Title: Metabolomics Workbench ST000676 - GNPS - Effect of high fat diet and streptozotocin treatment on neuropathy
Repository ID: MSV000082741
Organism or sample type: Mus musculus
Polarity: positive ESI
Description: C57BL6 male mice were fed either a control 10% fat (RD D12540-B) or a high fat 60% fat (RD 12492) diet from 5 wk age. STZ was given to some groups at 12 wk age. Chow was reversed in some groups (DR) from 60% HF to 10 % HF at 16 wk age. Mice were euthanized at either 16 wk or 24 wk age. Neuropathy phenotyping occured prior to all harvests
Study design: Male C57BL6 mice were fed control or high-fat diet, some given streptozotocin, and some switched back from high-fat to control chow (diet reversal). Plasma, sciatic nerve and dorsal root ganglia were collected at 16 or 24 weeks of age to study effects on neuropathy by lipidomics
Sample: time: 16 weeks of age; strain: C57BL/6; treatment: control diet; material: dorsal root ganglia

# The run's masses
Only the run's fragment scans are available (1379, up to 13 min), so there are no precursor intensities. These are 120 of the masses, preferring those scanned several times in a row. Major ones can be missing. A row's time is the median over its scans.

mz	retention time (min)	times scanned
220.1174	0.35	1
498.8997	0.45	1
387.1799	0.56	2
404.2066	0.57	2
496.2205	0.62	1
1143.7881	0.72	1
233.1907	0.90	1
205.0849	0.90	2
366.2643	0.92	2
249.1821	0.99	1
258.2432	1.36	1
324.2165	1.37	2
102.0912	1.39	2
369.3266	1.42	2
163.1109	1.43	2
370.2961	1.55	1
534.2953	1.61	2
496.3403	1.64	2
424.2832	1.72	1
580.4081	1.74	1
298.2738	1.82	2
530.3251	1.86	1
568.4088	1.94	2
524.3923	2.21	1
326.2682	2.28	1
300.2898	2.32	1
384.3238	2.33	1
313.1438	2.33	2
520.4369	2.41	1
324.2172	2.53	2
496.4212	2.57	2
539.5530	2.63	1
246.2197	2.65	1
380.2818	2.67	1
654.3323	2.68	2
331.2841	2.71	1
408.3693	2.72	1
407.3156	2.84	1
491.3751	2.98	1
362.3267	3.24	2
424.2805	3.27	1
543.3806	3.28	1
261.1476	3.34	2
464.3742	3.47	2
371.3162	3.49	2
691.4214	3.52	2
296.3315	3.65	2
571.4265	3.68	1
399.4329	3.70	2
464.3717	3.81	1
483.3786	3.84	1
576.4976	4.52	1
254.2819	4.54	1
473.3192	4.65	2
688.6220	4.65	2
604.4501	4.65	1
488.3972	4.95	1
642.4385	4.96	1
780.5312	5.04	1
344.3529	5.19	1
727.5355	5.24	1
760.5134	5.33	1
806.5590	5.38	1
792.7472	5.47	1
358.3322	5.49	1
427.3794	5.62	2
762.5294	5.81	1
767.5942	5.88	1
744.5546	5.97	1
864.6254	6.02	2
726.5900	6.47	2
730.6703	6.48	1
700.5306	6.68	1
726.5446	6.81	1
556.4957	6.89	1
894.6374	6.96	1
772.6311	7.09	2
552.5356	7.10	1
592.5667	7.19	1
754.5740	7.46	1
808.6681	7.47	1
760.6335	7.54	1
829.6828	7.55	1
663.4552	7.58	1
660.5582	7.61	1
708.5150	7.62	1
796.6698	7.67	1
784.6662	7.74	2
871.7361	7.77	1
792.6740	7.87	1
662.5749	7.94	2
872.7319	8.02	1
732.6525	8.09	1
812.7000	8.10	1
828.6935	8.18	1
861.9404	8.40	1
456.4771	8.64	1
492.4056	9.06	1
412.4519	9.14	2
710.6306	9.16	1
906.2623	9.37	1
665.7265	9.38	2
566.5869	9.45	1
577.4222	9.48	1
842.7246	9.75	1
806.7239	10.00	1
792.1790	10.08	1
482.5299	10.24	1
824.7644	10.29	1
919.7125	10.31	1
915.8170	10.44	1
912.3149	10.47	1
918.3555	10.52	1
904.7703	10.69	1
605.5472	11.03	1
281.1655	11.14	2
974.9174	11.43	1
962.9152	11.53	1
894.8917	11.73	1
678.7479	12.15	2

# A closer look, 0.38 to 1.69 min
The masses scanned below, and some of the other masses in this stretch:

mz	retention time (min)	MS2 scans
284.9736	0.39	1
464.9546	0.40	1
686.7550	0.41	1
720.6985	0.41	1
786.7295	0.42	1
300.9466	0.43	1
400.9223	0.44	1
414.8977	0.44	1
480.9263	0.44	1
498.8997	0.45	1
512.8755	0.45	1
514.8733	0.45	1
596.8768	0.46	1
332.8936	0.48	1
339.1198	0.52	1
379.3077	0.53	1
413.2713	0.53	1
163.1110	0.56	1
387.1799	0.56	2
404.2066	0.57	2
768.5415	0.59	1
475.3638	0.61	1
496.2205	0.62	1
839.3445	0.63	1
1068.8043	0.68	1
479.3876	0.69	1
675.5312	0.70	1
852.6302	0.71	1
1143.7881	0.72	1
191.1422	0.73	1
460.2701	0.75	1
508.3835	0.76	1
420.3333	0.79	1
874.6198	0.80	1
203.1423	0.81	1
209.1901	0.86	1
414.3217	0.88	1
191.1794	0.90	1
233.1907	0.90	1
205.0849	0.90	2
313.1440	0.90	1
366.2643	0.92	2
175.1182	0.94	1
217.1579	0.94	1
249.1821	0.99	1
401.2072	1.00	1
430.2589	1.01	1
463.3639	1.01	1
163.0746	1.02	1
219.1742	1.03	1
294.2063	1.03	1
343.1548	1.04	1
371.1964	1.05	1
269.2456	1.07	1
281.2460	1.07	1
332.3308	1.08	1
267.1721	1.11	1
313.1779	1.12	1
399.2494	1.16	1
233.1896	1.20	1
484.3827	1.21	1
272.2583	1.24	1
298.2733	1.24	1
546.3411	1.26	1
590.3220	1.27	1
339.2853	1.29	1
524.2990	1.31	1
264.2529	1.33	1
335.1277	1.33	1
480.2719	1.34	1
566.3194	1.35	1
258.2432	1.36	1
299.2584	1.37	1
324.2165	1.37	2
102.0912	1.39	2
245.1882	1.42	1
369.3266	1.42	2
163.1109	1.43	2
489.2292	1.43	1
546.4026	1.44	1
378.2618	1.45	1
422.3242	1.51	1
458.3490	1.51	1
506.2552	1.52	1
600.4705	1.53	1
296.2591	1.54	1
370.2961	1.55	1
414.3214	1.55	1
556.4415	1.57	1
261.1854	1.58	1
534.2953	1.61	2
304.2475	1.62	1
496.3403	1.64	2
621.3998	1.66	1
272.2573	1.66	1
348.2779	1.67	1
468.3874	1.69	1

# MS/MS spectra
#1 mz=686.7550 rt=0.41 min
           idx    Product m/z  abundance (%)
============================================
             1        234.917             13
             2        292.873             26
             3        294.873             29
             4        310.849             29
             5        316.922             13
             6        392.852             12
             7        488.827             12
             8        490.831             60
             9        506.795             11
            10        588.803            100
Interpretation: Likely inorganic or metal-containing ion. (p = 0.80)

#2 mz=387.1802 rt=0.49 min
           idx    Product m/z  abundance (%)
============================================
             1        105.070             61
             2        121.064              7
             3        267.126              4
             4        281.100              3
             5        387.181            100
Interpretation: [M+H]+ of C22H26O6; best candidate, uncertain: Cc1ccc(C2OC3COC(c4ccc(C)cc4)OC3C(C(O)CO)O2)cc1. A better scan would help confirm this. (p = 0.56).
Annotated peaks: 387.181: precursor; 281.100: C14H17O6+ (loss of C8H10); 121.064: C8H9O+; 105.070: C8H9+
Ranked candidates for C22H26O6 [M+H]+: Cc1ccc(C2OC3COC(c4ccc(C)cc4)OC3C(C(O)CO)O2)cc1, p=56%; Cc1ccc(COC2OC3COC(c4ccc(C)cc4)OC3C(O)C2O)cc1, p=4%; not listed, p=40%

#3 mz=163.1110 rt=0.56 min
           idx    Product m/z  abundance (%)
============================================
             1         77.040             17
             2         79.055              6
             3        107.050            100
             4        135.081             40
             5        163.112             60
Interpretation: Composition C11H15O+; not identified further. (p = 1.00).
Annotated peaks: 163.112: precursor; 135.081: C9H11O+ (loss of C2H4); 107.050: C7H7O+ (loss of C4H8); 79.055: C6H7+ (loss of C5H8O)

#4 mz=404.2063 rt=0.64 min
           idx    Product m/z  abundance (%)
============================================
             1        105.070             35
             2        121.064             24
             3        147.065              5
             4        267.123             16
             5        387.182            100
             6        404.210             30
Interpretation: Elutes with scan 2, and together they fit one molecule, C22H26O6, as [M+H]+ there and [M+NH4]+ here. That would make the ion C22H30NO6+.
Annotated peaks: 404.210: precursor; 387.182: C22H27O6+ (loss of NH3); 267.123: C14H19O5+ (loss of C8H11NO); 147.065: C6H11O4+; 121.064: C8H9O+; 105.070: C8H9+
Ranked candidates for C22H26O6 [M+NH4]+: Cc1ccc(C2OC3COC(c4ccc(C)cc4)OC3C(C(O)CO)O2)cc1, p=47%; Cc1cccc(C2OC3COC(c4cccc(C)c4)OC3C(C(O)CO)O2)c1, p=6%; Cc1ccccc1C1OC2COC(c3ccccc3C)OC2C(C(O)CO)O1, p=5%; Cc1ccc(C2OCC(C3OC(c4ccc(C)cc4)OC3C(O)CO)O2)cc1, p=4%; not listed, p=38%

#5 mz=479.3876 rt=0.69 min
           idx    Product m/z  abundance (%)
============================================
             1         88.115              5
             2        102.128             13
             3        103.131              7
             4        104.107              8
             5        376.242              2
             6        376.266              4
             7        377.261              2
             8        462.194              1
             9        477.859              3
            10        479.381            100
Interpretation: Small ions: 104.107 C5H14NO+, 102.128 C6H16N+.

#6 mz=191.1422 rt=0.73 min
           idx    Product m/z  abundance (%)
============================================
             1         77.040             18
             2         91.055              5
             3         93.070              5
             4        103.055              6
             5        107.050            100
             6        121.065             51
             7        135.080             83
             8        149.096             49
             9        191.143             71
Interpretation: Composition C13H19O+; not identified further. (p = 1.00).
Annotated peaks: 191.143: precursor; 149.096: C10H13O+ (loss of C3H6); 135.080: C9H11O+ (loss of C4H8); 121.065: C8H9O+ (loss of C5H10); 107.050: C7H7O+ (loss of C6H12); 103.055: C8H7+ (loss of C5H12O); 93.070: C7H9+ (loss of C6H10O); 91.055: C7H7+ (loss of C6H12O)

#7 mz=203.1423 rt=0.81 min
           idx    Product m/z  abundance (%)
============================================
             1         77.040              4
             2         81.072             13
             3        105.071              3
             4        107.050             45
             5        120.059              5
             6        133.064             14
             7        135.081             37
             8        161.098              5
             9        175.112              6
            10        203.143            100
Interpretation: Composition C14H19O+; not identified further. (p = 1.00).
Annotated peaks: 203.143: precursor; 175.112: C12H15O+ (loss of C2H4); 135.081: C9H11O+ (loss of C5H8); 133.064: C9H9O+ (loss of C5H10); 107.050: C7H7O+ (loss of C7H12); 105.071: C8H9+ (loss of C6H10O)

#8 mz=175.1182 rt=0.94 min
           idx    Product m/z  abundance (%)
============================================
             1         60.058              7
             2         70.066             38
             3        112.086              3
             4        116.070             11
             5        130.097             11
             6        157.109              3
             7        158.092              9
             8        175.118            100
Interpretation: [M+H]+, C6H14N4O2, N=C(N)NCCCC(N)C(=O)O, Arginine [level 2].
Annotated peaks: 175.118: precursor; 158.092: C6H12N3O2+ (loss of NH3); 130.097: C5H12N3O+ (loss of CH3NO); 116.070: C5H10NO2+ from *CCCC(N)C(=O)O; 112.086: C5H10N3+ (loss of CH5NO2)

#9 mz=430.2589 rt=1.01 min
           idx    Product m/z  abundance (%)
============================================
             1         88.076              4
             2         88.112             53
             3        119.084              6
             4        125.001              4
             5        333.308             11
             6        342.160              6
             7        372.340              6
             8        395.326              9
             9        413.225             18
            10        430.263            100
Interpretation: Small ions: 88.112 C5H14N+, 88.076 C4H10NO+.

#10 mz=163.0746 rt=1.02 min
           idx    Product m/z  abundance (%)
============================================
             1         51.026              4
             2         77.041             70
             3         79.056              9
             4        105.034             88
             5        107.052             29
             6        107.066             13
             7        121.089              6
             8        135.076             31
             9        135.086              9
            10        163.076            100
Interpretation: Ion formula probably C10H11O2+. A better scan would help confirm this.

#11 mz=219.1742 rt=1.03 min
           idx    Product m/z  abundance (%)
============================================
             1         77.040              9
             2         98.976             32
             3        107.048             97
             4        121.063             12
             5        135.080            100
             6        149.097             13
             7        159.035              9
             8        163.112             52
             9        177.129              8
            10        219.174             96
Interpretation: Tentative formulas, best first: C15H23O+ 0.67. If C15H23O+: assigned product ions: 163.112 C11H15O+, 149.097 C10H13O+, 135.080 C9H11O+, 107.048 C7H7O+. Neutral losses: C4H8 to 163.112.

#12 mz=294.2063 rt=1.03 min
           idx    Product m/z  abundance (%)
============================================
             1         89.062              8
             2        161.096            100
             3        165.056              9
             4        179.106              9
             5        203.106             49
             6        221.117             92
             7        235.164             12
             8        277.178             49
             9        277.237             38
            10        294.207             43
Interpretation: Ion formula probably C17H28NO3+. This ion alone may not settle the call. (p = 0.80).
Annotated peaks: 294.207: precursor; 277.178: C17H25O3+ (loss of NH3); 221.117: C13H17O3+ (loss of C4H11N); 179.106: C11H15O2+ (loss of C6H13NO); 161.096: C11H13O+ (loss of C6H15NO2)

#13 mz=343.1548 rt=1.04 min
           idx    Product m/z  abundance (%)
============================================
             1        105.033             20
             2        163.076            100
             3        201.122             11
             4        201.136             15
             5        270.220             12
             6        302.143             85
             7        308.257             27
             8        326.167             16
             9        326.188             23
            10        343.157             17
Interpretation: [M+H]+ of C20H22O5; probably Di(propylene glycol) dibenzoate, CC(COCC(C)OC(=O)c1ccccc1)OC(=O)c1ccccc1 or a near isomer.

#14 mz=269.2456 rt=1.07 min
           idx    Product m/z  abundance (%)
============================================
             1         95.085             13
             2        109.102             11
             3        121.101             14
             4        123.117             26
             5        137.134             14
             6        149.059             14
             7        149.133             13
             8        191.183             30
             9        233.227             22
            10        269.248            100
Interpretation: Small ions: 123.117 C9H15+, 95.085 C7H11+.

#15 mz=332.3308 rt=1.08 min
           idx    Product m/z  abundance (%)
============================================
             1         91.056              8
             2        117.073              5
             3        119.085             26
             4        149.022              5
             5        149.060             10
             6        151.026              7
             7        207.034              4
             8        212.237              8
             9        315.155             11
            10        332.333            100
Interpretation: Ion formula probably C23H42N+.

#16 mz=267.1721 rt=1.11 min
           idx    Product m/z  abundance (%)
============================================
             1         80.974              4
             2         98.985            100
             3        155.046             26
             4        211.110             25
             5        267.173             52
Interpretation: Tributyl phosphate, CCCCOP(=O)(OCCCC)OCCCC; C12H27O4P, [M+H]+. No standard was run. (p = 0.92).
Annotated peaks: 267.173: precursor; 211.110: C8H20O4P+ from *OP(=O)(OCCCC)OCCCC; 155.046: C4H12O4P+ (loss of C8H16); 98.985: H4O4P+ (loss of C12H24); 80.974: H2O3P+ (loss of C12H26O)
Ranked candidates for C12H27O4P [M+H]+: Tributyl phosphate, CCCCOP(=O)(OCCCC)OCCCC, p=92%; not listed, p=8%

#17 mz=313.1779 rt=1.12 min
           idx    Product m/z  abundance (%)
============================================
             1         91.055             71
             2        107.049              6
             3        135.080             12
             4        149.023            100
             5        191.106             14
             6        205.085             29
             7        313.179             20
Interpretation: Ion C20H25O3+, likely [M+H]+ of C20H24O3; structure open. (p = 0.86).
Annotated peaks: 313.179: precursor; 205.085: C12H13O3+ (loss of C8H12); 191.106: C12H15O2+ (loss of C8H10O); 149.023: C8H5O3+ (loss of C12H20); 135.080: C9H11O+ (loss of C11H14O2); 107.049: C7H7O+; 91.055: C7H7+

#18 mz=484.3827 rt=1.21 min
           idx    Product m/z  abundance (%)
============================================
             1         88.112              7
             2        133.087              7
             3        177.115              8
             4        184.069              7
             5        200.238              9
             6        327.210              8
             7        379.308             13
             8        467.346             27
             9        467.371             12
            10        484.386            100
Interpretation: Ion formula probably C24H54NO8+. A better scan would help confirm this.

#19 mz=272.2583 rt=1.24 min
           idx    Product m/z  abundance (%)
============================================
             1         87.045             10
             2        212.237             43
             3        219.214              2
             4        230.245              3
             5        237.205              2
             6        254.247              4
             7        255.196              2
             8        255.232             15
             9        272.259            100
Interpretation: Composition C16H34NO2+; not identified further. A better scan would help confirm this. (p = 0.91).
Annotated peaks: 272.259: precursor; 255.232: C16H31O2+ (loss of NH3); 254.247: C16H32NO+ (loss of H2O); 212.237: C14H30N+ (loss of C2H4O2)

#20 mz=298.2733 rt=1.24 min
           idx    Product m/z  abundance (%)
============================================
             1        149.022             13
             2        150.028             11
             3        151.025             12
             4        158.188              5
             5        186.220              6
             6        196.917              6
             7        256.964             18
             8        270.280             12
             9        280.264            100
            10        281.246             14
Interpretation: Composition C18H36NO2+; not identified further. (p = 0.97).
Annotated peaks: 281.246: C18H33O2+ (loss of NH3); 280.264: C18H34NO+ (loss of H2O); 270.280: C17H36NO+ (loss of CO)

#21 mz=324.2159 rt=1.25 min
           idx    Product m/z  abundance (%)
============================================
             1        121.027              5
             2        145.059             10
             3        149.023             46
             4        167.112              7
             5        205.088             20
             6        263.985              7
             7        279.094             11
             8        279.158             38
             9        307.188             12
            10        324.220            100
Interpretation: Neutral losses: NH3 to 307.188, C2H7N to 279.158.

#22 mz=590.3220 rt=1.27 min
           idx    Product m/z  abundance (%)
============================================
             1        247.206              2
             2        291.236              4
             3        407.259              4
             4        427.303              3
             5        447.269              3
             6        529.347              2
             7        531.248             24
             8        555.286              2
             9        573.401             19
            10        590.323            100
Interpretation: A weak lead: LPC 22:6, C30H50NO7P, [M+Na]+.

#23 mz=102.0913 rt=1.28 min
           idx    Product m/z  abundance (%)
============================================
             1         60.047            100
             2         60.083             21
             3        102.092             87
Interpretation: Ion formula probably C5H12NO+.

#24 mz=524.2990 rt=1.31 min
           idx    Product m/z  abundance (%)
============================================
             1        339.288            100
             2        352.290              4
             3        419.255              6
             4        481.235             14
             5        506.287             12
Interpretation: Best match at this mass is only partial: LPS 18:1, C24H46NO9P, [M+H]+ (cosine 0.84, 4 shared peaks). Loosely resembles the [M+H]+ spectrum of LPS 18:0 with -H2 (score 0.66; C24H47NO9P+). Neutral losses: H2O to 506.287.

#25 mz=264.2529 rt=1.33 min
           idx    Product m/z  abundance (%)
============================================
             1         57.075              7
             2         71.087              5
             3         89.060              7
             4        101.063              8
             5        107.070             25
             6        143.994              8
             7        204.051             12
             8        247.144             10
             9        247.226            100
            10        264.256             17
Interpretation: Neutral losses: NH3 to 247.226. Small ions: 107.070 C4H11O3+.

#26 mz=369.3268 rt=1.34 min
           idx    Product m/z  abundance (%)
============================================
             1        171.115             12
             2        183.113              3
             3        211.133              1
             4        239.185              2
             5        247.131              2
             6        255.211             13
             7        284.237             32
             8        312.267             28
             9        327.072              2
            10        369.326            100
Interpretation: Tentative formulas, best first: C25H41N2+ 0.53. If C25H41N2+: fragments: 312.267 C22H34N+, 284.237 C20H30N+, 255.211 C19H27+.

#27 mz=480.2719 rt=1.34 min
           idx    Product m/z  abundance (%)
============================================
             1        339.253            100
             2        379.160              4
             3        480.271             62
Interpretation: Composition C22H43NO8P+; not identified further. (p = 0.95).
Annotated peaks: 480.271: precursor; 339.253: C20H35O4+ (loss of C2H8NO4P)

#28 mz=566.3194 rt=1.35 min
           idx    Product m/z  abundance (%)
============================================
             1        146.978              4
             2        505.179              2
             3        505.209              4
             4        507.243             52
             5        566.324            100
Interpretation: Ion formula probably C28H50NNaO7P+. A better scan would help confirm this.

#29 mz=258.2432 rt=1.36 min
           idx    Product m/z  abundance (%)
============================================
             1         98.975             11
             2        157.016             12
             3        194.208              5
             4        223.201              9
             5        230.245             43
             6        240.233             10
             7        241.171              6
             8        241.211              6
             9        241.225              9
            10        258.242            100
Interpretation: Ion C15H32NO2+, likely [M+H]+ of C15H31NO2; structure open.

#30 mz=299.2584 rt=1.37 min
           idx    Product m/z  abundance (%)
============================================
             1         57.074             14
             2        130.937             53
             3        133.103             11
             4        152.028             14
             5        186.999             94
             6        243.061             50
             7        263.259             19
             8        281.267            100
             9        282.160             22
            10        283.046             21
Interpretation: Ion formula probably C18H35O3+.

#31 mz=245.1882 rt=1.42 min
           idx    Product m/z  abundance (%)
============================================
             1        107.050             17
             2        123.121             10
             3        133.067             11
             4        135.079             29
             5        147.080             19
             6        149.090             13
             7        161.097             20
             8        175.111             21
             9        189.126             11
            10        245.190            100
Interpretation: Neutral losses: C4H8 to 189.126.

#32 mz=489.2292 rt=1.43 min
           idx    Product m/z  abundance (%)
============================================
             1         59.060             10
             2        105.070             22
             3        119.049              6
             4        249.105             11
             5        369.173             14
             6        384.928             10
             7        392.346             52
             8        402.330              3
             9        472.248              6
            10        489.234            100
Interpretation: Small ions: 105.070 C8H9+, 59.060 C2H7N2+.

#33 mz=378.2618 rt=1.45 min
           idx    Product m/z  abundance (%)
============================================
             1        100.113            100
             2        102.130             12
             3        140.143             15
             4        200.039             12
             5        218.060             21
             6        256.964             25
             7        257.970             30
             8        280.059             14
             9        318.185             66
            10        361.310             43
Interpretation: Small ions: 140.143 C9H18N+, 100.113 C6H14N+.

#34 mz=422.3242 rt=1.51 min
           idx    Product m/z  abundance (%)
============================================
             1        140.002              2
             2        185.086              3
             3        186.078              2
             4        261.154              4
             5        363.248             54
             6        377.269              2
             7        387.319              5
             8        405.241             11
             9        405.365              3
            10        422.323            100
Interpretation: Composition C23H45NNaO4+; not identified further. A better scan would help confirm this. (p = 0.91).
Annotated peaks: 422.323: precursor; 363.248: C20H36NaO4+ (loss of C3H9N)

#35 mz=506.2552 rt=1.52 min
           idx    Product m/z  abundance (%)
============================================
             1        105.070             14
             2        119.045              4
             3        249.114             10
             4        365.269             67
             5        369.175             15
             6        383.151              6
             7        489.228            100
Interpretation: Ion formula probably C30H36NO6+. (p = 0.57).
Annotated peaks: 489.228: C30H33O6+ (loss of NH3); 249.114: C17H15NO+•; 105.070: C8H9+

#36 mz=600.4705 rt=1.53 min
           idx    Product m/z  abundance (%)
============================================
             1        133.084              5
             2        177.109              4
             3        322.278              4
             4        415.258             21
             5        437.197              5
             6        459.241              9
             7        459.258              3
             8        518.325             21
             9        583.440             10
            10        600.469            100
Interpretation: Composition C30H66NO10+; not identified further. A better scan would help confirm this.

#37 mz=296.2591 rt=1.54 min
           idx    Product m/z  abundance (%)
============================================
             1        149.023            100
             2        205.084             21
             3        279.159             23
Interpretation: Ion formula probably C18H34NO2+. This ion alone may not settle the call. Some main peaks are unassigned, so the spectrum may be mixed.

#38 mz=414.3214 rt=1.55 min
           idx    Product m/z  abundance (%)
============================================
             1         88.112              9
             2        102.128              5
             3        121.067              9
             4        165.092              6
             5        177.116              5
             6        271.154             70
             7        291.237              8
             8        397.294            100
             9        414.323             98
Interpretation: Ion C23H44NO5+, likely [M+NH4]+ of C23H40O5; structure open. A better scan would help confirm this. (p = 0.89).
Annotated peaks: 414.323: precursor; 397.294: C23H41O5+ (loss of NH3); 271.154: C14H23O5+ (loss of C9H21N)
Ranked candidates for C23H40O5 [M+NH4]+: CCCCCCC(C)(C)c1ccc(OCCOCCOCCOCCO)cc1, p=37%; nonoxynol 4, CCCCCCCCCc1ccc(OCCOCCOCCOCCO)cc1, p=9%; not listed, p=54%

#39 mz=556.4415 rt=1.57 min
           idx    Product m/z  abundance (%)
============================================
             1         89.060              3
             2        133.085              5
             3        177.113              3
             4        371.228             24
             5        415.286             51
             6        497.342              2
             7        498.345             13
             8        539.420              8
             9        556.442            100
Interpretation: Ion formula probably C28H62NO9+. A better scan would help confirm this.

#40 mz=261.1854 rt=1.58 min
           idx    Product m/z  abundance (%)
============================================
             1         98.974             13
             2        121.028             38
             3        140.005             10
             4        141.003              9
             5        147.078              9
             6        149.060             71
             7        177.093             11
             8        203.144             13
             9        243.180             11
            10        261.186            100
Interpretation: Tentative formulas, best first: C17H25O2+ 0.23.

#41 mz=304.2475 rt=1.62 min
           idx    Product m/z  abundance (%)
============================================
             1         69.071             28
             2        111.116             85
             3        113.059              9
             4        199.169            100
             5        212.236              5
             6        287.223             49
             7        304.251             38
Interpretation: Likely 2,2,4-Trimethyl-1,3-pentadienol diisobutyrate, CC(C)C(=O)OCC(C)(C)C(OC(=O)C(C)C)C(C)C (C16H30O4, [M+NH4]+). (p = 0.88).
Annotated peaks: 304.251: precursor; 287.223: C16H31O4+ (loss of NH3); 212.236: C14H30N+ (loss of C2H4O4); 199.169: C12H23O2+ (loss of C4H11NO2); 113.059: C6H9O2+; 111.116: C8H15+ (loss of C8H19NO4)
Ranked candidates for C16H30O4 [M+NH4]+: 2,2,4-Trimethyl-1,3-pentadienol diisobutyrate, CC(C)C(=O)OCC(C)(C)C(OC(=O)C(C)C)C(C)C, p=88%; not listed, p=12%

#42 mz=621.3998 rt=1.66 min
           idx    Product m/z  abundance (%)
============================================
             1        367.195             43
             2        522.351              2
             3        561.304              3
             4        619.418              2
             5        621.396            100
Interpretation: Tentatively Polidocanol, CCCCCCCCCCCCOCCOCCOCCOCCOCCOCCOCCOCCOCCO or a related isomer (C30H62O10, [M+K]+). This ion alone may not settle the call. (p = 0.56).
Annotated peaks: 621.396: precursor; 367.195: C16H31O9+

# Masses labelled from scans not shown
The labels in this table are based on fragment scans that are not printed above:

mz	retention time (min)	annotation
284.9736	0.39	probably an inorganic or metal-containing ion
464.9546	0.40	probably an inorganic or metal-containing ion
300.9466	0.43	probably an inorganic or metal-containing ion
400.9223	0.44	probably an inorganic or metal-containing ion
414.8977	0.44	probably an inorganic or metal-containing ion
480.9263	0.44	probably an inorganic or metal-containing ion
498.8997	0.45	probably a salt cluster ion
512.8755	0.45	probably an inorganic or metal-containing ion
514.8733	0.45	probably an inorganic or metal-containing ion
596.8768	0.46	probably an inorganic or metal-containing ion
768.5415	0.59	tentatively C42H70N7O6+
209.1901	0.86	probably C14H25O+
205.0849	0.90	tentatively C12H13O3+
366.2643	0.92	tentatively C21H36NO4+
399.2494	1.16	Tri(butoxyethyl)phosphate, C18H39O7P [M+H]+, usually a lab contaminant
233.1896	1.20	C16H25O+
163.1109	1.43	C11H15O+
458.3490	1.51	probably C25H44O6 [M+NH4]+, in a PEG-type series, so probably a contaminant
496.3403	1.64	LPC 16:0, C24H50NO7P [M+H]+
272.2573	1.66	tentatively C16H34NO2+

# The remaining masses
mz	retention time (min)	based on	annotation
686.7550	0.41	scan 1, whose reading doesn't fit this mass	unknown
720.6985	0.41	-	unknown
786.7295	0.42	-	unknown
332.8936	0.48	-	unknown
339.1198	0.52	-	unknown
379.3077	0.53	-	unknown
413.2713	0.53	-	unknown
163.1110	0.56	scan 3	C11H15O+
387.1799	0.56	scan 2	tentatively Cc1ccc(C2OC3COC(c4ccc(C)cc4)OC3C(C(O)CO)O2)cc1, C22H26O6 [M+H]+
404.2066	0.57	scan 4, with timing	probably [M+NH4]+ of the molecule that gives 387.1799 (C22H26O6)
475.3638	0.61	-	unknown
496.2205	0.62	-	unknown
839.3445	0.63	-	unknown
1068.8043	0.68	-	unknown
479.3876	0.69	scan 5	unknown
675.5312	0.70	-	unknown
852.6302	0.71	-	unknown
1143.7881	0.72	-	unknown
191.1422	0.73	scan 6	C13H19O+
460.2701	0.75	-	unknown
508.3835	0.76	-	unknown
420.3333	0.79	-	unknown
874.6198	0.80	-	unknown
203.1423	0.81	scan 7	C14H19O+
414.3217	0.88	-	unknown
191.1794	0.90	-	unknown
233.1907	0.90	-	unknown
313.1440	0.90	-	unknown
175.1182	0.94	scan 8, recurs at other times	putatively Arginine, C6H14N4O2 [M+H]+ (perhaps background, or a peak's tail)
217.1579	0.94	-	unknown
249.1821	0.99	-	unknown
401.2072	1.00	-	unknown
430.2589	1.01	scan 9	unknown
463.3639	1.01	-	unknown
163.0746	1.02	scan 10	tentatively C10H11O2+
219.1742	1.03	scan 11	unknown
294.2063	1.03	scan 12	tentatively C17H28NO3+
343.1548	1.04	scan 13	likely Di(propylene glycol) dibenzoate or an isomer, C20H22O5 [M+H]+, usually a lab contaminant
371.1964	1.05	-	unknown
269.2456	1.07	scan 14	unknown
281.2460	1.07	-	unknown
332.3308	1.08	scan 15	tentatively C23H42N+
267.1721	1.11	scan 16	Tributyl phosphate, C12H27O4P [M+H]+, usually a lab contaminant
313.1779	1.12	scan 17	probably C20H24O3 [M+H]+
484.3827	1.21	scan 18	tentatively C24H54NO8+
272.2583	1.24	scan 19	probably C16H34NO2+
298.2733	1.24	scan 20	C18H36NO2+
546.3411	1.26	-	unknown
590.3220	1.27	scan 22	tentatively LPC 22:6, C30H50NO7P [M+Na]+
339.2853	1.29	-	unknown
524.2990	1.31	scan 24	unknown
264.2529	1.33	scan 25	unknown
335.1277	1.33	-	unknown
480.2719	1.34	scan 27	C22H43NO8P+
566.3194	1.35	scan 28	tentatively C28H50NNaO7P+
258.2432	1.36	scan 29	probably C15H31NO2 [M+H]+
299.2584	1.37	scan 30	tentatively C18H35O3+
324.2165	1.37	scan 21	unknown
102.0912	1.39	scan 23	tentatively C5H12NO+
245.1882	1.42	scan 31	unknown
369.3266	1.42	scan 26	unknown
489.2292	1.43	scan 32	unknown
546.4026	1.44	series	likely an ethoxylated polymer, one of a series 44.026 Da apart in neutral mass
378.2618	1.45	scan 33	unknown
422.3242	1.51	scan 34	probably C23H45NNaO4+
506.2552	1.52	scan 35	tentatively C30H36NO6+
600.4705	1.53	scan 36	probably C30H66NO10+
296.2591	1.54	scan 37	tentatively C18H34NO2+ (the spectrum may be mixed)
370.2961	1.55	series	likely an ethoxylated polymer, one of a series 44.026 Da apart in neutral mass
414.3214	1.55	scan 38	probably C23H40O5 [M+NH4]+, in a PEG-type series, so probably a contaminant
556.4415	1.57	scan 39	tentatively C28H62NO9+
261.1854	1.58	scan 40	unknown
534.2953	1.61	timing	probably [M+K]+ of the molecule that gives 496.3403 (LPC 16:0)
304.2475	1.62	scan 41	likely 2,2,4-Trimethyl-1,3-pentadienol diisobutyrate, C16H30O4 [M+NH4]+, usually a lab contaminant
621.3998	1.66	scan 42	tentatively Polidocanol or an isomer, C30H62O10 [M+K]+, usually a lab contaminant
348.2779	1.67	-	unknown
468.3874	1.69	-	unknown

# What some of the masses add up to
- At 0.56 min, 2 masses probably come from one molecule, tentatively Cc1ccc(C2OC3COC(c4ccc(C)cc4)OC3C(C(O)CO)O2)cc1 (C22H26O6): 387.1799 [M+H]+ and 404.2066 [M+NH4]+.
- At 1.64 min, 2 masses probably come from one molecule, LPC 16:0 (C24H50NO7P): 496.3403 [M+H]+ and 534.2953 [M+K]+.